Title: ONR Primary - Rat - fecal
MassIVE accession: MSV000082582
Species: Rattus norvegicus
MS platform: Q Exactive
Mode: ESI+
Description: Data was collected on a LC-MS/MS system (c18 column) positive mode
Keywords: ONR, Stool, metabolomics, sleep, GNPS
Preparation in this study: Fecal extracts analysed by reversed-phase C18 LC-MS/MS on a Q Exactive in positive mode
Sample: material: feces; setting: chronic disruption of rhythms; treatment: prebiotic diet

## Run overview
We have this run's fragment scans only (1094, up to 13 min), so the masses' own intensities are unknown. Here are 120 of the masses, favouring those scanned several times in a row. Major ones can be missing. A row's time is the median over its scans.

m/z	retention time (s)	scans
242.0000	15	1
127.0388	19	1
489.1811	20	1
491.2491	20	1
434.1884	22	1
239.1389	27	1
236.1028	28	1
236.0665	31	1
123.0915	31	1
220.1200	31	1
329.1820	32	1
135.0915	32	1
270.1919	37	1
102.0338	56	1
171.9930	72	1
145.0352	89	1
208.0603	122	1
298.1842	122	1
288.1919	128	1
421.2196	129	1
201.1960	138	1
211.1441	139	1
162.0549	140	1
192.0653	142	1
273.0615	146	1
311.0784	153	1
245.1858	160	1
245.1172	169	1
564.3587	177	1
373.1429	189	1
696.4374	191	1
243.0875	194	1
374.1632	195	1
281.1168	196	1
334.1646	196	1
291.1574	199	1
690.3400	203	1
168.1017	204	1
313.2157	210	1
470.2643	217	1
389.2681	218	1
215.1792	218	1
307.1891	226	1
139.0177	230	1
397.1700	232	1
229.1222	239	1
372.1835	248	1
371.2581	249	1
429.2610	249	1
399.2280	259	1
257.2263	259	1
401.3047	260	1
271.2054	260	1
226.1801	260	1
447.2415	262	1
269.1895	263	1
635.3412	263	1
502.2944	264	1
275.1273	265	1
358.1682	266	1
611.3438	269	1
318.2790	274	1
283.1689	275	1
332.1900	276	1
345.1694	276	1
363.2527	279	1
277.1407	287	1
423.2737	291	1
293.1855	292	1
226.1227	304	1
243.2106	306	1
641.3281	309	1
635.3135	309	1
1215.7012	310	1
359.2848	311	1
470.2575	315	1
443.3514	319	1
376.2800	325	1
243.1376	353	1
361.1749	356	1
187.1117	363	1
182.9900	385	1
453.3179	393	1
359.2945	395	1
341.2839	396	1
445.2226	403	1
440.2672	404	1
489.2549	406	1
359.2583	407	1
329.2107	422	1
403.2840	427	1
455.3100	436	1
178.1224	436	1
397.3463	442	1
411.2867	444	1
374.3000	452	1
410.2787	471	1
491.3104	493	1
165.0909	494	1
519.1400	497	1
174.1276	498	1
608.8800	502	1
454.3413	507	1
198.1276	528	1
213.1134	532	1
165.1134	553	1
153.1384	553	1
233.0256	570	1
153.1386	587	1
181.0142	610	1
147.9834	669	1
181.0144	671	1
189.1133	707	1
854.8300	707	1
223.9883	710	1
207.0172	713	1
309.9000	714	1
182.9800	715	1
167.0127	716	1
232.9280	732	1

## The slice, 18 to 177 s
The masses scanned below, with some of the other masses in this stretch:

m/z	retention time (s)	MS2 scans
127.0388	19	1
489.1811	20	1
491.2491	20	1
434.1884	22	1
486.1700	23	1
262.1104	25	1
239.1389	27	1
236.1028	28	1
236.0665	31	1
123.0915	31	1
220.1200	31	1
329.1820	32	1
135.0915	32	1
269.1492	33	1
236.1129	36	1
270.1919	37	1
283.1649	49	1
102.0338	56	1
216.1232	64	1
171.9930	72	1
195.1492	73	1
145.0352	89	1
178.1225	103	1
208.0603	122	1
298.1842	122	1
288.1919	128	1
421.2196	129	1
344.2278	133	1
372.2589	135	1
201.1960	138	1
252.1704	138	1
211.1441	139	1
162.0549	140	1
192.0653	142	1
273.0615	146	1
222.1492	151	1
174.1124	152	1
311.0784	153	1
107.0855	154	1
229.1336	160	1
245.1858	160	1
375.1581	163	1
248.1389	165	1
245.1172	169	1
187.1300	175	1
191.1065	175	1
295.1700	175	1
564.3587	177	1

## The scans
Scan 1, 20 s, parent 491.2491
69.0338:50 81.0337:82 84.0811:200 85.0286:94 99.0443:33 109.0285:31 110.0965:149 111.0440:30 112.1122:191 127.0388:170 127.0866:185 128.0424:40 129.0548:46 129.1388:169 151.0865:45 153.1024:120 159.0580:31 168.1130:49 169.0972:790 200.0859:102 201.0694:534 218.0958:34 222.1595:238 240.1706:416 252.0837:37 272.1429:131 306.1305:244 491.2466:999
Small ions: 169.0972 C8H13N2O2+, 168.1130 C8H14N3O+, 153.1024 C8H13N2O+, 151.0865 C8H11N2O+, 129.1388 C7H17N2+, 129.0548 C6H9O3+, 127.0866 C6H11N2O+, 127.0388 C6H7O3+, 112.1122 C7H14N+, 110.0965 C7H12N+, 85.0286 C4H5O2+, 84.0811 C5H10N+, 81.0337 C5H5O+, 69.0338 C4H5O+. Often a marker: 84.0811 (lysine or pipecolate immonium); isomers are possible. Formula candidates: C24H35N4O7+ 0.12.

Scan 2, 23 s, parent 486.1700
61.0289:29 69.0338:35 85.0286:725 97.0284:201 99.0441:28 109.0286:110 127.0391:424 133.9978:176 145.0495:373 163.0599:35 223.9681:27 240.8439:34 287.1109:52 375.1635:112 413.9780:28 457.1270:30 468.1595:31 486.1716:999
Small ions: 145.0495 C6H9O4+, 127.0391 C6H7O3+, 109.0286 C6H5O2+, 97.0284 C5H5O2+, 85.0286 C4H5O2+. Formula candidates: C16H34NNaO12P+ 0.10.

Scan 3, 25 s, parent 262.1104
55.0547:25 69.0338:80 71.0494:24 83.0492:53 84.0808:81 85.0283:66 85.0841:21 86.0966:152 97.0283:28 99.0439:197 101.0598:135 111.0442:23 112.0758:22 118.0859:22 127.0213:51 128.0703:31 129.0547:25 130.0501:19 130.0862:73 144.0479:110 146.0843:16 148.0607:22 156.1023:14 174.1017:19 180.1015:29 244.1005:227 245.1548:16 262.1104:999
Tentative composition C11H20NO4S+.
Fragment ions:
- 55.0547 C4H7+
- 69.0338 C4H5O+
- 71.0494 C4H7O+
- 83.0492 C5H7O+
- 84.0808 C5H10N+
- 85.0283 C4H5O2+
- 86.0966 C5H12N+
- 97.0283 C5H5O2+
- 99.0439 C5H7O2+
- 101.0598 C5H9O2+
- 111.0442 C6H7O2+
- 112.0758 C6H10NO+
- 118.0859 C5H12NO2+
- 127.0213 C6H7OS+
- 128.0703 C6H10NO2+
- 129.0547 C6H9O3+
- 130.0501 C5H8NO3+
- 130.0862 C6H12NO2+
- 144.0479 C6H10NOS+
- 148.0607 C5H10NO4+
- 156.1023 C8H14NO2+
- 180.1015 C10H14NO2+
- 244.1005 C11H18NO3S+ loss of H2O
- 262.1104 C11H20NO4S+ (precursor)

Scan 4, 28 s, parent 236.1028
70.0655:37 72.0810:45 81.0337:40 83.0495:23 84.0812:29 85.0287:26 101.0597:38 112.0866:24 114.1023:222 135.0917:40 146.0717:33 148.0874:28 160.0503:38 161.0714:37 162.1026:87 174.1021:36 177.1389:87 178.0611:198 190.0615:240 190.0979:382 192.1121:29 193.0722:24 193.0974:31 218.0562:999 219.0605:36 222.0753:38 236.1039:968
The ion is C11H14N3O3+. A better scan would help confirm this.

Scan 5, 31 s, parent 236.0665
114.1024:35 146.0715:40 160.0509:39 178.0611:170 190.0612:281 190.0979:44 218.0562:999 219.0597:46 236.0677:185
Ion C10H10N3O4+, likely [M+H]+ of C10H9N3O4; structure open.
Fragment ions:
- 146.0715 C8H8N3+ loss of C2H2O4
- 178.0611 C8H8N3O2+ loss of C2H2O2
- 190.0612 C9H8N3O2+ loss of CH2O2
- 218.0562 C10H8N3O3+ loss of H2O
- 236.0677 C10H10N3O4+ (precursor)

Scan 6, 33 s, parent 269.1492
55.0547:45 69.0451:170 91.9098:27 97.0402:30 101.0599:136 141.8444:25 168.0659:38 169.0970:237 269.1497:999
Tentative composition C13H21N2O4+. Another ion of the same compound would help confirm this.
Fragment ions:
- 55.0547 C4H7+
- 69.0451 C3H5N2+
- 97.0402 C4H5N2O+
- 101.0599 C5H9O2+
- 168.0659 C8H10NO3+
- 169.0970 C8H13N2O2+
- 269.1497 C13H21N2O4+ (precursor)

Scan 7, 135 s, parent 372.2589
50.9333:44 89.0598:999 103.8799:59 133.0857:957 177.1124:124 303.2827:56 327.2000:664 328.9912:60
Ion C16H38NO8+, likely [M+NH4]+ of C16H34O8; structure open. Likely class: Organooxygen compounds.
Candidates for C16H34O8 [M+NH4]+, with the chance of each:
- CCOCCOCCOCCOCCOCCOCCOCCO 0.20
- not listed 0.80
Fragment ions:
- 89.0598 C4H9O2+
- 133.0857 C6H13O3+
- 177.1124 C8H17O4+

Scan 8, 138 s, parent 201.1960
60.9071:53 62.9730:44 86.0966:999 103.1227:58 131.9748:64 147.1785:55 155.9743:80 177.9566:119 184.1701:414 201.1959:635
Ion C11H25N2O+, likely [M+H]+ of C11H24N2O; structure open.
Fragment ions:
- 86.0966 C5H12N+
- 103.1227 C5H15N2+ loss of C6H10O
- 184.1701 C11H22NO+ loss of NH3
- 201.1959 C11H25N2O+ (precursor)

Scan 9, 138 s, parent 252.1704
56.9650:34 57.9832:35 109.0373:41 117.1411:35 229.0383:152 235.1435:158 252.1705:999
Tentative composition C13H22N3O2+. Another ion of the same compound would help confirm this.

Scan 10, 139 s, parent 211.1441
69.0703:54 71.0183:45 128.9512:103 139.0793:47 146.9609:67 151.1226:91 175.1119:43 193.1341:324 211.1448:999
Ion C11H19N2O2+, likely [M+H]+ of C11H18N2O2; structure open.
Fragment ions:
- 69.0703 C5H9+
- 151.1226 C9H15N2+ loss of C2H4O2
- 193.1341 C11H17N2O+ loss of H2O
- 211.1448 C11H19N2O2+ (precursor)

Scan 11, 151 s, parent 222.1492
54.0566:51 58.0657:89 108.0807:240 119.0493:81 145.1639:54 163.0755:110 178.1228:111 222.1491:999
Tentative composition C13H20NO2+.
Candidates for C13H20NO2 [M]+, with the chance of each:
- trimethyl-[2-(4-methylbenzoyl)oxyethyl]azanium, Cc1ccc(C(=O)OCC[N+](C)(C)C)cc1 0.19
- not listed 0.81
Fragment ions:
- 58.0657 C3H8N+
- 108.0807 C7H10N+
- 119.0493 C8H7O+
- 163.0755 C10H11O2+ loss of C3H9N
- 178.1228 C11H16NO+ loss of C2H4O
- 222.1491 C13H20NO2+ (precursor)

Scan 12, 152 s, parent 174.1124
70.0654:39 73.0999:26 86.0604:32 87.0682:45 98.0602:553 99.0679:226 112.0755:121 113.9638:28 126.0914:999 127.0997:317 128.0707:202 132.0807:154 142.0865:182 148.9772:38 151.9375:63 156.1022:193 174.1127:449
Ion C8H16NO3+, likely [M+H]+ of C8H15NO3; structure open.
Fragment ions:
- 98.0602 C5H8NO+ loss of C3H8O2
- 112.0755 C6H10NO+ loss of C2H6O2
- 126.0914 C7H12NO+ loss of CH4O2
- 128.0707 C6H10NO2+ loss of C2H6O
- 142.0865 C7H12NO2+ loss of CH4O
- 156.1022 C8H14NO2+ loss of H2O
- 174.1127 C8H16NO3+ (precursor)

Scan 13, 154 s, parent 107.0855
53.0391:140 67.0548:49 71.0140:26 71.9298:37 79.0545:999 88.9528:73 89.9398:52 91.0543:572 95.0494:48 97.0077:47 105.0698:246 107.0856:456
The ion is C8H11+.
Fragment ions:
- 53.0391 C4H5+ loss of C4H6
- 67.0548 C5H7+ loss of C3H4
- 79.0545 C6H7+ loss of C2H4
- 91.0543 C7H7+ loss of CH4
- 107.0856 C8H11+ (precursor)

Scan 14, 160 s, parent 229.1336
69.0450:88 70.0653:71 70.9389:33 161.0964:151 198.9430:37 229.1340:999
Ion C14H17N2O+, likely [M+H]+ of C14H16N2O; structure open.
Candidates for C14H16N2O [M+H]+, with the chance of each:
- 1-(7-methoxy-1,2,3,4-tetrahydronaphthalen-2-yl)imidazole, COc1ccc2c(c1)CC(n1ccnc1)CC2 0.12
- COc1c(C)ccc2c1CCC2c1ncc[nH]1 0.04
- not listed 0.84
Fragment ions:
- 69.0450 C3H5N2+
- 70.0653 C4H8N+
- 161.0964 C11H13O+ loss of C3H4N2
- 229.1340 C14H17N2O+ (precursor)

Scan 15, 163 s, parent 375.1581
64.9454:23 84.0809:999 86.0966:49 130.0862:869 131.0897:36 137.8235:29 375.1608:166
Tentative composition C16H27N2O6S+. Another ion of the same compound would help confirm this.
Fragment ions:
- 84.0809 C5H10N+
- 86.0966 C5H12N+
- 130.0862 C6H12NO2+
- 375.1608 C16H27N2O6S+ (precursor)

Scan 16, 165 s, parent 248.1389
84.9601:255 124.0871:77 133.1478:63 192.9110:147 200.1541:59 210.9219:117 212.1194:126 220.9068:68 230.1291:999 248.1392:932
Precursor loses H2O to 230.1291. Formula candidates: C13H18N3O2+ 0.74. Top candidate: [M+H]+ of C13H17N3O2. Assuming C13H18N3O2+: peaks explained: 230.1291 C13H16N3O+, 124.0871 C6H10N3+.

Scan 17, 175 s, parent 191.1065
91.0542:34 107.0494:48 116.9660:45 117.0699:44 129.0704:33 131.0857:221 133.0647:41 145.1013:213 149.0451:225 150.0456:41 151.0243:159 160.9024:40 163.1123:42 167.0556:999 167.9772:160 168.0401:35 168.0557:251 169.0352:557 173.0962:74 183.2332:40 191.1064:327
The ion is C12H15O2+. Some main peaks are unassigned, so the spectrum may be mixed.

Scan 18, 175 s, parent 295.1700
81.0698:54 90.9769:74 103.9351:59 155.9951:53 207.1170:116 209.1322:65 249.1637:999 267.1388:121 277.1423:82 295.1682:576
Tentative composition C20H23O2+. A better scan would help confirm this.
Fragment ions:
- 81.0698 C6H9+
- 207.1170 C16H15+ loss of C4H8O2
- 209.1322 C16H17+ loss of C4H6O2
- 249.1637 C19H21+ loss of CH2O2
- 267.1388 C18H19O2+ loss of C2H4
- 295.1682 C20H23O2+ (precursor)

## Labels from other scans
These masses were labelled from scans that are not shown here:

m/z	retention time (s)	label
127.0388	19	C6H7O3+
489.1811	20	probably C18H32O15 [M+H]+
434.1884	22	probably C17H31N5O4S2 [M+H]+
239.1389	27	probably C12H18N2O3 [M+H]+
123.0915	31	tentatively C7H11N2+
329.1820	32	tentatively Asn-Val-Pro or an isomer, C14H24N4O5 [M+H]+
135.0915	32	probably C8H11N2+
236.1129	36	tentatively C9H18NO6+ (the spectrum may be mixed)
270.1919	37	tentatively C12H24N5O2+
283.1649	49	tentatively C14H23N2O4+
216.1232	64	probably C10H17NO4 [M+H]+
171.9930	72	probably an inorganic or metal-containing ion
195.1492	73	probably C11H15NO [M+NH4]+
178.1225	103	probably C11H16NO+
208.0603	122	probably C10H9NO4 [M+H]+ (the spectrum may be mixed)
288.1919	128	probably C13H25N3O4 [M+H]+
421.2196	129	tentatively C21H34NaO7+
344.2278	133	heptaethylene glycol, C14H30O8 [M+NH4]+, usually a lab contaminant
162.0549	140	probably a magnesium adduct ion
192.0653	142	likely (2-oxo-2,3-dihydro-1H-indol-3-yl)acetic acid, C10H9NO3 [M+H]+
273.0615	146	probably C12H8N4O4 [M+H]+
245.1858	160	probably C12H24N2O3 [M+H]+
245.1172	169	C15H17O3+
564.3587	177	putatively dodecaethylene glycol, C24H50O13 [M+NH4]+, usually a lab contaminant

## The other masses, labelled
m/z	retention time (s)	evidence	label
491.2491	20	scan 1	unknown
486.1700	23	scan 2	unknown
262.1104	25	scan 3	tentatively C11H20NO4S+
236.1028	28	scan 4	probably C11H14N3O3+
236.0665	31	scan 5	probably C10H9N3O4 [M+H]+
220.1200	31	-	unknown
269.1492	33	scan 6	tentatively C13H21N2O4+
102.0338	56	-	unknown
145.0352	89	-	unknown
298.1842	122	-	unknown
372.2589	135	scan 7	probably C16H34O8 [M+NH4]+
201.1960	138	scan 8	probably C11H24N2O [M+H]+
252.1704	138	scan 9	tentatively C13H22N3O2+
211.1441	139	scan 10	probably C11H18N2O2 [M+H]+
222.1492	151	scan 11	tentatively C13H20NO2+
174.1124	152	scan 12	probably C8H15NO3 [M+H]+
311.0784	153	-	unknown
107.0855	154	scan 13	C8H11+
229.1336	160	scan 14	probably C14H16N2O [M+H]+
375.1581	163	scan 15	tentatively C16H27N2O6S+
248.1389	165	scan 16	unknown
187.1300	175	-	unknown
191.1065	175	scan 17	probably C12H15O2+ (the spectrum may be mixed)
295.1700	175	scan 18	tentatively C20H23O2+